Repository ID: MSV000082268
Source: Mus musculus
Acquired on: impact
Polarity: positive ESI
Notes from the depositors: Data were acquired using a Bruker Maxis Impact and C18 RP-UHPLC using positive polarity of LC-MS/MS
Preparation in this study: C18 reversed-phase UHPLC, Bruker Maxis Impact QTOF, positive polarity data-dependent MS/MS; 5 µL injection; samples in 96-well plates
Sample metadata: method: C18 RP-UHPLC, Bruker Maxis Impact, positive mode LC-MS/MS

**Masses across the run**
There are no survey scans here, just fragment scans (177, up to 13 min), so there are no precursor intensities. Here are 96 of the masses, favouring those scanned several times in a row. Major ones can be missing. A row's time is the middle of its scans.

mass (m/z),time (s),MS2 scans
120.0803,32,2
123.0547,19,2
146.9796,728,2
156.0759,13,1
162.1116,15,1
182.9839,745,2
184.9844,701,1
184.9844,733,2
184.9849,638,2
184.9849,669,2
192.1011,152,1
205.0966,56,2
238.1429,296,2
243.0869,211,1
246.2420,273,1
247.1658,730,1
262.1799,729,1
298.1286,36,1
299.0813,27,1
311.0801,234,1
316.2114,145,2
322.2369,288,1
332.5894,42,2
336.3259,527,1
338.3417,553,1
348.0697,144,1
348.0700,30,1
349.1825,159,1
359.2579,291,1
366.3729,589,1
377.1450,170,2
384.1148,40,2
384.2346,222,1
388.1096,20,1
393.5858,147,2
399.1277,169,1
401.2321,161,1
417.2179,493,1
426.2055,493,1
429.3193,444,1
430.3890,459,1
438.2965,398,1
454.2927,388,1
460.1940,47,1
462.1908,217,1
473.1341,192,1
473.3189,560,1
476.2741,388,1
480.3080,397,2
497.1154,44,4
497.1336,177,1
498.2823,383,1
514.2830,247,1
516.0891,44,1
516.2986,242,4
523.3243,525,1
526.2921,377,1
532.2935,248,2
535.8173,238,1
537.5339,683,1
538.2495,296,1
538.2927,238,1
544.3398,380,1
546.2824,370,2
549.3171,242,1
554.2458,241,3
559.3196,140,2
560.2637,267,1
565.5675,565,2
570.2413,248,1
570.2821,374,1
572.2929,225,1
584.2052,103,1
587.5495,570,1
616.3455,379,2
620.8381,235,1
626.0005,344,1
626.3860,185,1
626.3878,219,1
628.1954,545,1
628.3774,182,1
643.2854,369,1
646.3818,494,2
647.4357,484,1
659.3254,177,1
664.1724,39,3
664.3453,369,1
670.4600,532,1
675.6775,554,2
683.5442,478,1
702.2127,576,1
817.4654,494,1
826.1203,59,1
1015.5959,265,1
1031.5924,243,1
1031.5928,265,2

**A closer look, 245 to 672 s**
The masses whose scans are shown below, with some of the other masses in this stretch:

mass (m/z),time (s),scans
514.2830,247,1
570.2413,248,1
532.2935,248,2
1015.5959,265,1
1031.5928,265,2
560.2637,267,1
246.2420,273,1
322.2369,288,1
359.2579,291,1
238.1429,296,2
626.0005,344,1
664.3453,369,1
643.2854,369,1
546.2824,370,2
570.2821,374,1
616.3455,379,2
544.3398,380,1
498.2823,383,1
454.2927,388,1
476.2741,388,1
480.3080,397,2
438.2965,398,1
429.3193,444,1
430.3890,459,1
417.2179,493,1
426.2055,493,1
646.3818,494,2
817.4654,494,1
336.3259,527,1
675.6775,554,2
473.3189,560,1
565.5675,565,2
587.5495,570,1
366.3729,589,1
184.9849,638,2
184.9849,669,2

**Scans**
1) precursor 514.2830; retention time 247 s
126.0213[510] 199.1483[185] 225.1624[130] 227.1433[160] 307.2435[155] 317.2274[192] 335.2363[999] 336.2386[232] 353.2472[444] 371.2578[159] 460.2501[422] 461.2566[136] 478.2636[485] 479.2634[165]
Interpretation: Mass differences fit 3 H2O to 460.2501. Assigned ions: 460.2501 C26H38NO4S+, 353.2472 C24H33O2+, 335.2363 C24H31O+, 317.2274 C21H33S+, 199.1483 C15H19+, 126.0213 C2H8NO3S+. Tentatively 7-oxo-taurodeoxycholate, CC(CCC(=O)NCCS(=O)(=O)O)C1CCC2C3C(=O)CC4CC(O)CCC4(C)C3CC(O)C12C (C26H43NO7S, [M+H]+). (p = 0.69). Class: Steroids and steroid derivatives.
Chance of each structure for C26H43NO7S [M+H]+:
  7-oxo-taurodeoxycholate, CC(CCC(=O)NCCS(=O)(=O)O)C1CCC2C3C(=O)CC4CC(O)CCC4(C)C3CC(O)C12C 69%
  not listed 31%

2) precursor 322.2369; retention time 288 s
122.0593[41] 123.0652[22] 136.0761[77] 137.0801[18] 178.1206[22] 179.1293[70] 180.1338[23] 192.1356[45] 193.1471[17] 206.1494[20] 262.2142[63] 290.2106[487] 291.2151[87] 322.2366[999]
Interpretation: Mass differences fit CH4O to 290.2106, C2H4O2 to 262.2142. Ion C19H32NO3+, likely [M+H]+ of C19H31NO3; structure open. A better scan would help confirm this. (p = 0.91).
Chance of each structure for C19H31NO3 [M+H]+:
  Penicolinate D, COC(=O)c1ccc(CCCCCCCCCCC(C)O)cn1 9%
  CCCCCCCCC1CCC(O)c2[nH]c(C)c(OC)c(=O)c21 3%
  not listed 88%

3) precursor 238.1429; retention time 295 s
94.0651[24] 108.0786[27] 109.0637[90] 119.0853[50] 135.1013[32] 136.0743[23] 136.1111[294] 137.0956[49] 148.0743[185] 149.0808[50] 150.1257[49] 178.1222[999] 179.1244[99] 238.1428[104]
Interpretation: Mass differences fit C2H4O2 to 178.1222. Fragments: 178.1222 C11H16NO+, 148.0743 C9H10NO+, 137.0956 C9H13O+, 136.1111 C9H14N+, 119.0853 C9H11+, 109.0637 C7H9O+. Ion C13H20NO3+, likely [M+H]+ of C13H19NO3; structure open. (p = 0.86)

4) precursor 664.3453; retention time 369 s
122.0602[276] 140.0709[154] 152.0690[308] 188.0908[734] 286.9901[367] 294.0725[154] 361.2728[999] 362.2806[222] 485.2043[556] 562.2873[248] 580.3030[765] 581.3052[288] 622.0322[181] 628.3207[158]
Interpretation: Mass differences fit 2 H2O to 628.3207. Assigned ions: 580.3030 C30H47NO8P+, 361.2728 C23H37O3+, 188.0908 C8H14NO4+. Ion C31H55NO12P+, likely [M+H]+ of C31H54NO12P; structure open. (p = 0.79).
Chance of each structure for C31H54NO12P [M+H]+:
  CCCCCC=CCC=CCC=CCC=CCCCC(=O)OC(CO)COP(=O)(O)OCCNCC1(O)OCC(O)C(O)C1O (in silico) 13%
  CCCCCC=CCC=CCC=CCC=CCCCC(=O)OCC(O)COP(=O)(O)OCCNCC1(O)OCC(O)C(O)C1O (in silico) 6%
  not listed 81%

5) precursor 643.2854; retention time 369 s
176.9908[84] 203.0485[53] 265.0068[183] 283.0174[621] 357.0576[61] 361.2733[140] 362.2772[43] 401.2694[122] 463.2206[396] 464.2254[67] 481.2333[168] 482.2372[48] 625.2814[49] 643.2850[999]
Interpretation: Mass differences fit C6H10O5 to 481.2333, C6H12O6 to 463.2206. Peaks explained: 463.2206 C23H37NaO6P+, 283.0174 C6H13NaO9P+. Tentatively the lipid LPI 20:4 (C29H49O12P, [M+Na]+). (p = 0.57)

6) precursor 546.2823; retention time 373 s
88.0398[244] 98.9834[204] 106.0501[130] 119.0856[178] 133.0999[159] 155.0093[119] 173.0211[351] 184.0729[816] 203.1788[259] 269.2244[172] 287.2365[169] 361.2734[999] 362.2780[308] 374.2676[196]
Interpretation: Fragment formulas: 361.2734 C23H37O3+, 203.1788 C15H23+, 184.0729 C5H15NO4P+, 173.0211 C3H10O6P+. Tentatively the lipid LPS 20:4 (C26H44NO9P, [M+H]+). (p = 0.58)

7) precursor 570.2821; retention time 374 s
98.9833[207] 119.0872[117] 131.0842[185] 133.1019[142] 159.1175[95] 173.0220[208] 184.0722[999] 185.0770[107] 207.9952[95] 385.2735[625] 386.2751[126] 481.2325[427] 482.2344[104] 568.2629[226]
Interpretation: Fragments: 481.2325 C25H38O7P+, 385.2735 C25H37O3+, 184.0722 C5H15NO4P+. Likely the lipid LPS 22:6 (C28H44NO9P, [M+H]+). (p = 0.80)

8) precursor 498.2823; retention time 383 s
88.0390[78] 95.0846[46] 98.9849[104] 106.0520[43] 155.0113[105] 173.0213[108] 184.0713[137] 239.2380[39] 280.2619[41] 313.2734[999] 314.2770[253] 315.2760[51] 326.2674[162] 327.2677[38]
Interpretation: Assigned ions: 326.2674 C19H36NO3+, 313.2734 C19H37O3+, 88.0390 C3H6NO2+. Likely the lipid LPS 16:0 (C22H44NO9P, [M+H]+). (p = 0.76)

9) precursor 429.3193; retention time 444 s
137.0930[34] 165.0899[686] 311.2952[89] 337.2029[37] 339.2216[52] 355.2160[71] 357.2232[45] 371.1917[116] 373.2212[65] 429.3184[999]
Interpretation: Best ion formula, uncertain: C24H45O6+. A better scan would help confirm this. (p = 0.68)

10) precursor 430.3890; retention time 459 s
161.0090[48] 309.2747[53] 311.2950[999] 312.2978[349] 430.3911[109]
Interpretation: Best ion formula, uncertain: C25H52NO4+. A better scan would help confirm this.

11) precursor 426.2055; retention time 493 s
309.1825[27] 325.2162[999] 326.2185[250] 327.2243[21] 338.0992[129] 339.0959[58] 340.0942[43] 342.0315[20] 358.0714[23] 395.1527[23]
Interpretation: Formula candidates: C20H32N3O5S+, score 0.13. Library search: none.

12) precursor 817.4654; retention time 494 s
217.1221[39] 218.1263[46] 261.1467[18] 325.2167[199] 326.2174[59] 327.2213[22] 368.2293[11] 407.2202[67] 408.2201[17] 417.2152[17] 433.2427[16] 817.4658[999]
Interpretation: Best ion formula, uncertain: C50H66NaO8+. A better scan would help confirm this.

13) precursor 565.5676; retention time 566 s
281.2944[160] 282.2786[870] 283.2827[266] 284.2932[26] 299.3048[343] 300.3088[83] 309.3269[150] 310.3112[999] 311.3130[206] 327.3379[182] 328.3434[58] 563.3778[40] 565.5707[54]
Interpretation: Best ion formula, uncertain: C36H73N2O2+. This spectrum alone may not be enough to confirm it.

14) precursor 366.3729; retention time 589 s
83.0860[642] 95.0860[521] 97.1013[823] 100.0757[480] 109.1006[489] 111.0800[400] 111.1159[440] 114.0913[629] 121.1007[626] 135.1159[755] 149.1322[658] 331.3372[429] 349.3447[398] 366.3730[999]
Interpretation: Mass differences fit NH3 to 349.3447. Tentatively the lipid FA 24:1 amide (C24H47NO, [M+H]+). (p = 0.54)

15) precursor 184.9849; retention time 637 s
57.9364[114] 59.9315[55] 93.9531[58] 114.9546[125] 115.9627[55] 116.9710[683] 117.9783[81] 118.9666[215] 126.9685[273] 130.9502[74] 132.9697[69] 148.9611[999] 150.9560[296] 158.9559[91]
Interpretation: Likely inorganic or metal-containing ion. (p = 0.80)

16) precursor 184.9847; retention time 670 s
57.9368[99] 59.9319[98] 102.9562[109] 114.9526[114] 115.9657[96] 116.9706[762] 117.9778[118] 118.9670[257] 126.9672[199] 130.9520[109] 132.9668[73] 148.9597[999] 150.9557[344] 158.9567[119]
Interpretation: Likely inorganic or metal-containing ion. (p = 0.80)

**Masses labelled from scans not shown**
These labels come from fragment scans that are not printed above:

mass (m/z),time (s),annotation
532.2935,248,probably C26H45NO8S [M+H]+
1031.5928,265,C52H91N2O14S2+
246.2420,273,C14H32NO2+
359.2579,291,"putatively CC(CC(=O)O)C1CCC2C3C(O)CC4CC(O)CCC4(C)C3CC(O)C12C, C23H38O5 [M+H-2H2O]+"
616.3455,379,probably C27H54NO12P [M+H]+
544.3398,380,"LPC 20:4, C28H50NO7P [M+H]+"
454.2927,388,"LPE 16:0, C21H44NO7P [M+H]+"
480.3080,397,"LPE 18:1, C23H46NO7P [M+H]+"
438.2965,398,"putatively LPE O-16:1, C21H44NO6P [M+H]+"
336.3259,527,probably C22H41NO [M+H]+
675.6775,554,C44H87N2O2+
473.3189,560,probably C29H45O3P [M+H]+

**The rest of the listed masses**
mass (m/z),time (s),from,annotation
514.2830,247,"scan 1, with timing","tentatively 7-oxo-taurodeoxycholate, C26H43NO7S [M+H]+, though it may just be [M+H-H2O]+ of the molecule that gives 532.2935 (C26H45NO8S)"
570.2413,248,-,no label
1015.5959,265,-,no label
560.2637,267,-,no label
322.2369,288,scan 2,probably C19H31NO3 [M+H]+
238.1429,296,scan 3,probably C13H19NO3 [M+H]+
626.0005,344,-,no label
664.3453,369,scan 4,probably C31H54NO12P [M+H]+
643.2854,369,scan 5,"tentatively LPI 20:4, C29H49O12P [M+Na]+"
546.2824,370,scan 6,"tentatively LPS 20:4, C26H44NO9P [M+H]+"
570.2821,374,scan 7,"likely LPS 22:6, C28H44NO9P [M+H]+"
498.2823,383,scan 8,"likely LPS 16:0, C22H44NO9P [M+H]+"
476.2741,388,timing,probably [M+Na]+ of the molecule that gives 454.2927 (LPE 16:0)
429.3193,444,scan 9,tentatively C24H45O6+
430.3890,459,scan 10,tentatively C25H52NO4+
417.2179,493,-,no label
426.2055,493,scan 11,no label
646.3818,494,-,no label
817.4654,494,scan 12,tentatively C50H66NaO8+
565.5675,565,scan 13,tentatively C36H73N2O2+
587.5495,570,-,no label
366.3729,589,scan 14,"tentatively FA 24:1 amide, C24H47NO [M+H]+, usually a lab contaminant"
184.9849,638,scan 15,probably an inorganic or metal-containing ion
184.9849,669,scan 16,probably an inorganic or metal-containing ion

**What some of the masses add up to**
- At 388 s, 2 masses probably come from one molecule, LPE 16:0 (C21H44NO7P): 454.2927 [M+H]+ and 476.2741 [M+Na]+.